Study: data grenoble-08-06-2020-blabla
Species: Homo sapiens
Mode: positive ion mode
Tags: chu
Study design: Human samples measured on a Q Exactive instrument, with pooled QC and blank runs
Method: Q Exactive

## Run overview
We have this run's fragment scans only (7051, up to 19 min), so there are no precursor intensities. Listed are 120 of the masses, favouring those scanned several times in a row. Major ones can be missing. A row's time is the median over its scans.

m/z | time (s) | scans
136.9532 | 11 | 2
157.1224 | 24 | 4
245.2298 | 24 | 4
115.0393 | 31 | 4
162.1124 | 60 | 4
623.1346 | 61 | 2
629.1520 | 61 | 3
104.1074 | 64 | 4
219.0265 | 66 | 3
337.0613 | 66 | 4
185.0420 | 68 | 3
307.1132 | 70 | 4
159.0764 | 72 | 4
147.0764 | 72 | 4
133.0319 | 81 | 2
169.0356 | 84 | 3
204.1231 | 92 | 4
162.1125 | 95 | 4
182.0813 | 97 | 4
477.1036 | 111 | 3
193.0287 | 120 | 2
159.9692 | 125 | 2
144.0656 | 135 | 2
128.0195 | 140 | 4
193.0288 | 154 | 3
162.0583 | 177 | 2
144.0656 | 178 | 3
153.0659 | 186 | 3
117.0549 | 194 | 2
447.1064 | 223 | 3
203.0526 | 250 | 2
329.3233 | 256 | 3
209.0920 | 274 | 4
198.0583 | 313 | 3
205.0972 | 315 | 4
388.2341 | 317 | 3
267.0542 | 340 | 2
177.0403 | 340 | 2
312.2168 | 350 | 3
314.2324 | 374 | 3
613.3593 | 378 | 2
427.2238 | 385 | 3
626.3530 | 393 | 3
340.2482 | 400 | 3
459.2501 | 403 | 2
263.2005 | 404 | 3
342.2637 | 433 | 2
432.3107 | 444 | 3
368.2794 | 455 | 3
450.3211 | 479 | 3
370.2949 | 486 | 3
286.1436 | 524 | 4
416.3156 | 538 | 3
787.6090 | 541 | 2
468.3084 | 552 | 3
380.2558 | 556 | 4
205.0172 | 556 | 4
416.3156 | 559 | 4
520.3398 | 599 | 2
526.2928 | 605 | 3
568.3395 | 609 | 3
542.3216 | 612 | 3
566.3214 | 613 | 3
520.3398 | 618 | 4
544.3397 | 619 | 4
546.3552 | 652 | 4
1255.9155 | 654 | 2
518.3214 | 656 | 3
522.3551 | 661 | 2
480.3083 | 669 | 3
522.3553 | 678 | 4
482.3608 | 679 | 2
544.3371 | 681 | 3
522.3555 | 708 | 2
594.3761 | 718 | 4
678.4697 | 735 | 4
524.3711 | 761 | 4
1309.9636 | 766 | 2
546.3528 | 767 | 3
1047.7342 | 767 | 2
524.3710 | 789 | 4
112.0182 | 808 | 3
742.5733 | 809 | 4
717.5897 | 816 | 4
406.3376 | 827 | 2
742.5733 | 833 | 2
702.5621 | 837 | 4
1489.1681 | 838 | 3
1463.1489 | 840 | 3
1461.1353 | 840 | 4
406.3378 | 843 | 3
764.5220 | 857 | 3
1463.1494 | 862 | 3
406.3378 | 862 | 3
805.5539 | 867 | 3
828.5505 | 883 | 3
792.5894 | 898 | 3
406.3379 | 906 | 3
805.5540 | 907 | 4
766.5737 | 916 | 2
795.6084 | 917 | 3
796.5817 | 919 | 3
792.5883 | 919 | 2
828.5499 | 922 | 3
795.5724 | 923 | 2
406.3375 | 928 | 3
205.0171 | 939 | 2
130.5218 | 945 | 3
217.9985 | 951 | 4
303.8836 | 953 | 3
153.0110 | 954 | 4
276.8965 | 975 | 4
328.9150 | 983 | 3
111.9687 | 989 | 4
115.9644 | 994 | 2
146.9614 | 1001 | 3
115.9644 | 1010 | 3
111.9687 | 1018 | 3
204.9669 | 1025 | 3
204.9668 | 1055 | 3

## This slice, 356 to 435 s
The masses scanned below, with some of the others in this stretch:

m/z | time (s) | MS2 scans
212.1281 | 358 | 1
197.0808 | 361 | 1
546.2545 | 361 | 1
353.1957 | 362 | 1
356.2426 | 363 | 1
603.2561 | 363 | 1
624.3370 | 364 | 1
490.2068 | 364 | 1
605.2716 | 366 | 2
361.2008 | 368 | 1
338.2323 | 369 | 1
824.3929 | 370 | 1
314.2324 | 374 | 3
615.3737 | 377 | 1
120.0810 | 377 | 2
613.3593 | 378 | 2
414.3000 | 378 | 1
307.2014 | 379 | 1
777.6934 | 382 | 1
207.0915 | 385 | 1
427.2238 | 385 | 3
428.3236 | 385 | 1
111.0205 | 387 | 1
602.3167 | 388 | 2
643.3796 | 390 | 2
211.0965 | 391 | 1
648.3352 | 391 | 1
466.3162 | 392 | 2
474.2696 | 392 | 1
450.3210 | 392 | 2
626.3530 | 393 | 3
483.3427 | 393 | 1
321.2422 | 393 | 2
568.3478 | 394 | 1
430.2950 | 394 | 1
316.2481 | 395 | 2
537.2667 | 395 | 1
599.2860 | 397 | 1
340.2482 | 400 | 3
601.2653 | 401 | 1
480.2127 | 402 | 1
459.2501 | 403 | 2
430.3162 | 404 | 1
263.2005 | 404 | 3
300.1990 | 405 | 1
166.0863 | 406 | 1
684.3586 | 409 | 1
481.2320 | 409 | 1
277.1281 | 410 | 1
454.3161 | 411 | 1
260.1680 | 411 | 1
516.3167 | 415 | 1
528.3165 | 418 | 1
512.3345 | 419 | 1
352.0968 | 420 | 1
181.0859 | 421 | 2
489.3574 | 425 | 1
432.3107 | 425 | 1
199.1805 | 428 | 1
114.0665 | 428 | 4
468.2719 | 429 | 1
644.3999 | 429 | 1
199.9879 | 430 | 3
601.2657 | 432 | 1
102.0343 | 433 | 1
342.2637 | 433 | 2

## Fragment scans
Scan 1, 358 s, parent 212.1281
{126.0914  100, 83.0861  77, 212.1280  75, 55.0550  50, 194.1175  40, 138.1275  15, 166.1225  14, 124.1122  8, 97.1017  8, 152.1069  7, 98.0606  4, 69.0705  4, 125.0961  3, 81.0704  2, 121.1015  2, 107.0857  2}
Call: Losses from the precursor: H2O to 194.1175, CH2O2 to 166.1225, C2H2O3 to 138.1275, C5H7NO3 to 83.0861. Ion C11H18NO3+, likely [M+H]+ of C11H17NO3; structure open.

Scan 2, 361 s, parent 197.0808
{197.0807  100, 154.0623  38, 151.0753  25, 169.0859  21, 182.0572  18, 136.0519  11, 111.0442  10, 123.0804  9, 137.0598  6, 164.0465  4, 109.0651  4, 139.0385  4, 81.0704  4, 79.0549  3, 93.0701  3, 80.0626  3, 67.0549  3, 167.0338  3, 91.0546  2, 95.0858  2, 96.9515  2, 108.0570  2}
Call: Ion C10H13O4+, likely [M+H]+ of C10H12O4; structure open.
Possible structures for C10H12O4 [M+H]+ (probability): 2,6-dimethoxy-3,5-dimethylcyclohexa-2,5-diene-1,4-dione, COC1=C(C)C(=O)C(C)=C(OC)C1=O 0.07 | Aurantiogliocladin, COC1=C(OC)C(=O)C(C)=C(C)C1=O 0.05 | 4,5-dimethoxy-3,6-dimethylcyclohexa-3,5-diene-1,2-dione, COC1=C(C)C(=O)C(=O)C(C)=C1OC 0.04 | something else 0.84

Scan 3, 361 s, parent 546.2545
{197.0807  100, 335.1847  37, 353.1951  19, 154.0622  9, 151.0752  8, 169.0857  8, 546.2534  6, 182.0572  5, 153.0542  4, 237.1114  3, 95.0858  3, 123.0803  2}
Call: Ion C25H40NO12+, likely [M+NH4]+ of C25H36O12; structure open.

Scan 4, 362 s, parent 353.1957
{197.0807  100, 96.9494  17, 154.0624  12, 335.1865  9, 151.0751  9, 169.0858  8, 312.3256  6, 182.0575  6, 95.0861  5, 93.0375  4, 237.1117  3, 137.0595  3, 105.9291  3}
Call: Ion C19H29O6+, likely [M+H]+ of C19H28O6; structure open.
Possible structures for C19H28O6 [M+H]+ (probability): COC1=C(OC)C(=O)C(CCCCCCCCCC(=O)O)=C(C)C1=O 0.48 | something else 0.52

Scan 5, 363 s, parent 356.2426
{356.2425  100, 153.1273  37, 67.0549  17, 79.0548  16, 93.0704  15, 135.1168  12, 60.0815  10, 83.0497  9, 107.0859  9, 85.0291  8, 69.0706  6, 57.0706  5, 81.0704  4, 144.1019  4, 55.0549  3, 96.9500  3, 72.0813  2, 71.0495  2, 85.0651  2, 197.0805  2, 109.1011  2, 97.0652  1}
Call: Ion C19H34NO5+, likely [M+H]+ of C19H33NO5; structure open.

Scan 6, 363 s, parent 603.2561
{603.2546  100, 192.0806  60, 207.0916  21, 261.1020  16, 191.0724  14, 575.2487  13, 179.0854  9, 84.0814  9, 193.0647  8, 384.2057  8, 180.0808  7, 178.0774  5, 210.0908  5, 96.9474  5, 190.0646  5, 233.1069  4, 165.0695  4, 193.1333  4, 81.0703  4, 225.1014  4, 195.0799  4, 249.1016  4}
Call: Best ion formula, uncertain: C31H35N6O7+.
Possible structures for C31H34N6O7 [M+H]+ (probability): CCCCC1=NC2(CC=CC2)C(=O)N1Cc1ccc(-c2ccccc2-c2nnn(C3OC(C(=O)O)C(O)C(O)C3O)n2)cc1 (in silico) 0.10 | O=C(O)C1OC(n2nnc(-c3ccccc3-c3ccc(CN4C(=O)C5(CCCC5)N=C4CC4CC4)cc3)n2)C(O)C(O)C1O (in silico) 0.04 | something else 0.86

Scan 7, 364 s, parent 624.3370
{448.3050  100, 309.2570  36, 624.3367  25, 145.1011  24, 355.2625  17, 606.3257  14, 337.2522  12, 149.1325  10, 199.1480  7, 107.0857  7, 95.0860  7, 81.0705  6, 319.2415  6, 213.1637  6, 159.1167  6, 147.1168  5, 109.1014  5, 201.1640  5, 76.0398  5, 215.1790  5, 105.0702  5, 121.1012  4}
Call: Ion formula C32H50NO11+; adduct and structure open. Likely class: Steroids and steroid derivatives.

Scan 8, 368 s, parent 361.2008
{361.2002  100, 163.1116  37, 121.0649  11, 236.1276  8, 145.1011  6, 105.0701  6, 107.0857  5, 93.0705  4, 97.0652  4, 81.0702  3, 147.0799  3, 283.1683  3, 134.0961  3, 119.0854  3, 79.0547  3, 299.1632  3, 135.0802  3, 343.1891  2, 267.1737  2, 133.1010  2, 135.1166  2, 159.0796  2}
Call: Putatively Cortisone (C21H28O5, [M+H]+): CC12CCC(=O)C=C1CCC1C2C(=O)CC2(C)C1CCC2(O)C(=O)CO. Belongs to Lipids and lipid-like molecules / Steroids and steroid derivatives.

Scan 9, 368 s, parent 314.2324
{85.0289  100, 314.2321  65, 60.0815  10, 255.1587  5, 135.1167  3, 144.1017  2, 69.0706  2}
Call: [M]+ of CAR 10:1, C17H32NO4; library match, given at the level the spectrum supports.

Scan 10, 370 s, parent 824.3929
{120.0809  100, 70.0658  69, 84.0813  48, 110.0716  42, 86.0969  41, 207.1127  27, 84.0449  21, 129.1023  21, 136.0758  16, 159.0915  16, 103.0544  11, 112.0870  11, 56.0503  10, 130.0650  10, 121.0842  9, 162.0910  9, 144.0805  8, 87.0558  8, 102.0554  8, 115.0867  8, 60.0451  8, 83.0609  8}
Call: Small ions: 120.0809 C8H10N+, 110.0716 C5H8N3+, 86.0969 C5H12N+, 84.0813 C5H10N+, 70.0658 C4H8N+. Commonly read as 120.0809 (phenylalanine immonium), 110.0716 (histidine immonium), 86.0969 (leucine or isoleucine immonium), though other structures fit.

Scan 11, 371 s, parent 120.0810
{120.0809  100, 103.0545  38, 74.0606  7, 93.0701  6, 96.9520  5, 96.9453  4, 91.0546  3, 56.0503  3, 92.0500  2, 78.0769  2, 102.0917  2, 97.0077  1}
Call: Ion formula C8H10N+; adduct and structure open.

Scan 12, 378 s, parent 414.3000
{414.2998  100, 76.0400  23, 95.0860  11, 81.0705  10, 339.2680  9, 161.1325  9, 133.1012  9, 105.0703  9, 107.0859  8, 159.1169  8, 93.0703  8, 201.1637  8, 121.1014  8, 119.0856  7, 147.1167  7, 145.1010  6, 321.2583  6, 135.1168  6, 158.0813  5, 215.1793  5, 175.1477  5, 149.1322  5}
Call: Neutral formula C26H43NO5 ([M+H-2H2O]+); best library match Glycoursodeoxycholic acid, SMILES CC(CCC(=O)NCC(=O)O)C1CCC2C3C(O)CC4CC(O)CCC4(C)C3CCC12C. (Lipids and lipid-like molecules > Steroids and steroid derivatives)

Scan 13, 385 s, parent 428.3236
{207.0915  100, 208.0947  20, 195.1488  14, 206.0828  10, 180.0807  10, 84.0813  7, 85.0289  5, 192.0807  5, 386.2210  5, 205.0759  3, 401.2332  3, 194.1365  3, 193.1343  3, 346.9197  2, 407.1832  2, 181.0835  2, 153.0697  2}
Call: Small ions: 85.0289 C4H5O2+, 84.0813 C5H10N+.

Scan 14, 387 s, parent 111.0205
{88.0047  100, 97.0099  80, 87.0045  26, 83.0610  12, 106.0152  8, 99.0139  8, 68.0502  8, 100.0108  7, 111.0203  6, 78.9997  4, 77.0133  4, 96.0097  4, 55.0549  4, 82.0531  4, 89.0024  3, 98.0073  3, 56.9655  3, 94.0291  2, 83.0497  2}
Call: Unassigned.

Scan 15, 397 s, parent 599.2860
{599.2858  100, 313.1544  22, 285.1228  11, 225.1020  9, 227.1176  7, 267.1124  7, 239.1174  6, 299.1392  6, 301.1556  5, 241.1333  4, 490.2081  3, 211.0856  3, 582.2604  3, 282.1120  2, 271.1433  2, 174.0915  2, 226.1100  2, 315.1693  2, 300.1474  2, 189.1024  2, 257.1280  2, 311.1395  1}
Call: Ion C34H39N4O6+, likely [M+H]+ of C34H38N4O6; structure open.

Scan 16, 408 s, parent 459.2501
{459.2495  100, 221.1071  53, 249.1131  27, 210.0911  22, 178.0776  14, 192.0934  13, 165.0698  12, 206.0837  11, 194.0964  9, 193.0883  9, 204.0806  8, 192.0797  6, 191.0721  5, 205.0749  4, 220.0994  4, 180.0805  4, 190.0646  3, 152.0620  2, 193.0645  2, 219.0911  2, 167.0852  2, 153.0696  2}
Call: Ion formula C26H31N6O2+; adduct and structure open.

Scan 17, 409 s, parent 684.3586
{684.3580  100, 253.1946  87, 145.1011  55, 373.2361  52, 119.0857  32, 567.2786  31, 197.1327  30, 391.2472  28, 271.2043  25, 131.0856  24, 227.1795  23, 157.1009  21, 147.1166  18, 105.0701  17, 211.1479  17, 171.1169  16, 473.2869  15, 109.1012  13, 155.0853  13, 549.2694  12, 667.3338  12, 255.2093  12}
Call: Losses from the precursor: NH3 to 667.3338. Ion C34H54NO13+, likely [M+NH4]+ of C34H50O13; structure open.

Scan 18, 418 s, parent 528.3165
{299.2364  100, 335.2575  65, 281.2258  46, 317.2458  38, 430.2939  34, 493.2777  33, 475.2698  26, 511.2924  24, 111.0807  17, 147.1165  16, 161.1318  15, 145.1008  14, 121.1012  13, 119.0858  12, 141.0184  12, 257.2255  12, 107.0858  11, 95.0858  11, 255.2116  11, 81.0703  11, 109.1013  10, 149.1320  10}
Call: Losses from the precursor: NH3 to 511.2924. Ion C27H46NO9+, likely [M+NH4]+ of C27H42O9; structure open.

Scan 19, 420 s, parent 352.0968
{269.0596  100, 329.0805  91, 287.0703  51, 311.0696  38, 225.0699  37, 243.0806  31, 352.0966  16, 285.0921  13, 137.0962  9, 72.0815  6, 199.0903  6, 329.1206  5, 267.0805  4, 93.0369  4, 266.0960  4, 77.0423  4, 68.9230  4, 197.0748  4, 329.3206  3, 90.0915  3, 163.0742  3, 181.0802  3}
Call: Small ions: 137.0962 C9H13O+, 72.0815 C4H10N+.

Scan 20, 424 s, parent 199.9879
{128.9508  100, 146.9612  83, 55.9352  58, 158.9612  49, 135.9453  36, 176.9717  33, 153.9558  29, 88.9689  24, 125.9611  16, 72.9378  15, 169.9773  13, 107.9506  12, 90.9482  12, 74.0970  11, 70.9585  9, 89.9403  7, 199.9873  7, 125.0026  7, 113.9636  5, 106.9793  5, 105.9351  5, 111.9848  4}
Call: Likely inorganic or metal-containing ion.

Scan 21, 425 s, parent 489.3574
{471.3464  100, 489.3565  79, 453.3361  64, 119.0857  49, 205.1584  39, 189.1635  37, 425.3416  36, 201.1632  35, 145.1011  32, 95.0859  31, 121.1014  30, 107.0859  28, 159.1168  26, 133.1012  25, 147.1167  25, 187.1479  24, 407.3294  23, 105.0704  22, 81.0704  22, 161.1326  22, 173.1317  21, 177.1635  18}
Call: Ion formula C30H49O5+; adduct and structure open. Likely class: Prenol lipids.

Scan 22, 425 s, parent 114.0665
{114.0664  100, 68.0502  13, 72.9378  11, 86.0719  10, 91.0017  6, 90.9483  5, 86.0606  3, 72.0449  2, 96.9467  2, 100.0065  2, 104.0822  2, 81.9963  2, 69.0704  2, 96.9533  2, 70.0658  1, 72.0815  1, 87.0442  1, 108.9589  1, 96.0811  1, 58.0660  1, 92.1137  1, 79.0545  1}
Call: Losses from the precursor: CO to 86.0719. Best ion formula, uncertain: C4H8N3O+. This spectrum alone may not be enough to confirm it.

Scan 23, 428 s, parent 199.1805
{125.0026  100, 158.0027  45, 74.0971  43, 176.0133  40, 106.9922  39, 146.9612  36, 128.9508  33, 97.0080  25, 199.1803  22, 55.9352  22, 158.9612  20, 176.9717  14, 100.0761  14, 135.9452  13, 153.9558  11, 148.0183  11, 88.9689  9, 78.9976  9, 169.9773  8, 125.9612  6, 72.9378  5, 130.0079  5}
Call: Best ion formula, uncertain: C11H23N2O+. This spectrum alone may not be enough to confirm it. Some main peaks are unassigned, so the spectrum may be mixed.

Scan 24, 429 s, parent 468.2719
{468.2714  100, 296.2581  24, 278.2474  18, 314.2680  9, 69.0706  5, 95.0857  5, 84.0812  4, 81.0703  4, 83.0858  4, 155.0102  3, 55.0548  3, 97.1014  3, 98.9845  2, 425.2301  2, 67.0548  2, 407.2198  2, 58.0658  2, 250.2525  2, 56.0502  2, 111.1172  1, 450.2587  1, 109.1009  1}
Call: Small ions: 95.0857 C7H11+, 84.0812 C5H10N+, 83.0858 C6H11+, 81.0703 C6H9+, 69.0706 C5H9+. Commonly read as 84.0812 (lysine or pipecolate immonium), though other structures fit.

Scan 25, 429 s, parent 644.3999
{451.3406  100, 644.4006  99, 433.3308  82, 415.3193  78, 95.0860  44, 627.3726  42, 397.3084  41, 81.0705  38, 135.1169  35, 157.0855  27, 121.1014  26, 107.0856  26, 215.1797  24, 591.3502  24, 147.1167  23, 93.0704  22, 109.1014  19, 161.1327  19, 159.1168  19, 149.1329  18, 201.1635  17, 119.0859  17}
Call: Ion C33H58NO11+, likely [M+NH4]+ of C33H54O11; structure open. Likely class: Steroids and steroid derivatives.

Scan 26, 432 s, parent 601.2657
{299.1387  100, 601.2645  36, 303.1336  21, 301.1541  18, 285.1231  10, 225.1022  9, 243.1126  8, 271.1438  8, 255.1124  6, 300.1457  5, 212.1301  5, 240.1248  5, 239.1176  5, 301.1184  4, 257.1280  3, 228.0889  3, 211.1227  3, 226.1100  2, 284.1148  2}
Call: Ion formula C33H37N4O7+; adduct and structure open.

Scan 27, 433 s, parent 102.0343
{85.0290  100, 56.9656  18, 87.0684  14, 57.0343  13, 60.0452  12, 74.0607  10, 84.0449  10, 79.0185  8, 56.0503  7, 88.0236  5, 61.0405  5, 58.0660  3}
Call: Unassigned.

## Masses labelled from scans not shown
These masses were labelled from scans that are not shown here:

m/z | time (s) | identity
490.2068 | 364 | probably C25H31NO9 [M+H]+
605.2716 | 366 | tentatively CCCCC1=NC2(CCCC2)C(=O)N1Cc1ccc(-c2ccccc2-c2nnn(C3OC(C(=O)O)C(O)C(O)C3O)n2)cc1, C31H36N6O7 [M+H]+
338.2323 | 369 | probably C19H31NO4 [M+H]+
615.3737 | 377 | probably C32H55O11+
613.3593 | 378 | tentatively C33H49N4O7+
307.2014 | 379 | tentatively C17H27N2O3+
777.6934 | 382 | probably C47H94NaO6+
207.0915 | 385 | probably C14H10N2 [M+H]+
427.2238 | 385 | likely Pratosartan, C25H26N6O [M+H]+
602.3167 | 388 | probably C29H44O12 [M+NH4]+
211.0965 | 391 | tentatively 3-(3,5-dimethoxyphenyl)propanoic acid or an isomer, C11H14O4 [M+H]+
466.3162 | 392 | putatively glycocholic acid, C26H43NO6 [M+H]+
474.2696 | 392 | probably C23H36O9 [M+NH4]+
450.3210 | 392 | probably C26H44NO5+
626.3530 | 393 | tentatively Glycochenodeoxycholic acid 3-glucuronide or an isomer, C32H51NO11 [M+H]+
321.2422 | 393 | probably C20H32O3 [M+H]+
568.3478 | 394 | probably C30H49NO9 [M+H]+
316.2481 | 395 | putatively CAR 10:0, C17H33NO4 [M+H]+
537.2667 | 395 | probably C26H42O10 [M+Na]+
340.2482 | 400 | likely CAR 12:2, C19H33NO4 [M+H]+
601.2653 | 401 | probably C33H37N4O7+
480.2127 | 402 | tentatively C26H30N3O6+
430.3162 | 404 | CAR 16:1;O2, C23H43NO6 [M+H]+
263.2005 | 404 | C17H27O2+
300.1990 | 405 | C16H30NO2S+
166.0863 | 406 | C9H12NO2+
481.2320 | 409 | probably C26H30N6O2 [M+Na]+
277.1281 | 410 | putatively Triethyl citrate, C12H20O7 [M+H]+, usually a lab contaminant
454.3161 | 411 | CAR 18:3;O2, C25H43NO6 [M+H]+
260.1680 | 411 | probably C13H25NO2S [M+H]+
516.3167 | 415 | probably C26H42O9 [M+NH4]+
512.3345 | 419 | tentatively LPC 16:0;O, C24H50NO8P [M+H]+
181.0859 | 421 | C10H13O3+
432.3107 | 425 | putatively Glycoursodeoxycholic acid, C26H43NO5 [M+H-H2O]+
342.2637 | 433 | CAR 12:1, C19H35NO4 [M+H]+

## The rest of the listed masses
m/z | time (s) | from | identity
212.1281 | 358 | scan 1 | probably C11H17NO3 [M+H]+
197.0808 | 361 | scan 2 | probably C10H12O4 [M+H]+
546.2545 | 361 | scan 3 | probably C25H36O12 [M+NH4]+
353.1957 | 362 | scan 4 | probably C19H28O6 [M+H]+
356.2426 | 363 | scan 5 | probably C19H33NO5 [M+H]+
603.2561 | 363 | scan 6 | tentatively C31H35N6O7+
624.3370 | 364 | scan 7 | C32H50NO11+
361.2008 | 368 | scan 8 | putatively Cortisone, C21H28O5 [M+H]+
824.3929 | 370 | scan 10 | unknown
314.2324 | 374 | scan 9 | putatively CAR 10:1, C17H32NO4 [M]+
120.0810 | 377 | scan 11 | C8H10N+
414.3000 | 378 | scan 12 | putatively Glycoursodeoxycholic acid, C26H43NO5 [M+H-2H2O]+
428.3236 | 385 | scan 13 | unknown
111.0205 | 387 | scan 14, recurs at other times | unknown (perhaps background, or a peak's tail)
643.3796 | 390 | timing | probably [M+NH4]+ of the molecule that gives 626.3530 (tentatively Glycochenodeoxycholic acid 3-glucuronide or an isomer)
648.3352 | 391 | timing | probably [M+Na]+ of the molecule that gives 626.3530 (tentatively Glycochenodeoxycholic acid 3-glucuronide or an isomer)
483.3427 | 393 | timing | probably [M+NH4]+ of the molecule that gives 466.3162 (putatively glycocholic acid)
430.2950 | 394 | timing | probably [M+H-2H2O]+ of the molecule that gives 466.3162 (putatively glycocholic acid)
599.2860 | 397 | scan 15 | probably C34H38N4O6 [M+H]+
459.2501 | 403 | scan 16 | C26H31N6O2+
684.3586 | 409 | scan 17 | probably C34H50O13 [M+NH4]+
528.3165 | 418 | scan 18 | probably C27H42O9 [M+NH4]+
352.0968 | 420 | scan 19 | unknown
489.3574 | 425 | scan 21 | C30H49O5+
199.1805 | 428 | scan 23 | tentatively C11H23N2O+ (the spectrum may be mixed)
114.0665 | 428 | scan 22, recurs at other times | tentatively C4H8N3O+ (perhaps background, or a peak's tail)
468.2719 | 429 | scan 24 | unknown
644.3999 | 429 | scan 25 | probably C33H54O11 [M+NH4]+
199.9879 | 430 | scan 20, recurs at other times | probably an inorganic or metal-containing ion (perhaps background, or a peak's tail)
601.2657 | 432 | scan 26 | probably C33H37N4O7+
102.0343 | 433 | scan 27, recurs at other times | unknown (perhaps background, or a peak's tail)

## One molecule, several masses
- At 392 s, 3 masses probably come from one molecule, putatively glycocholic acid (C26H43NO6): 466.3162 [M+H]+, 483.3427 [M+NH4]+ and 430.2950 [M+H-2H2O]+.
- At 393 s, 3 masses probably come from one molecule, tentatively Glycochenodeoxycholic acid 3-glucuronide or an isomer (C32H51NO11): 626.3530 [M+H]+, 648.3352 [M+Na]+ and 643.3796 [M+NH4]+.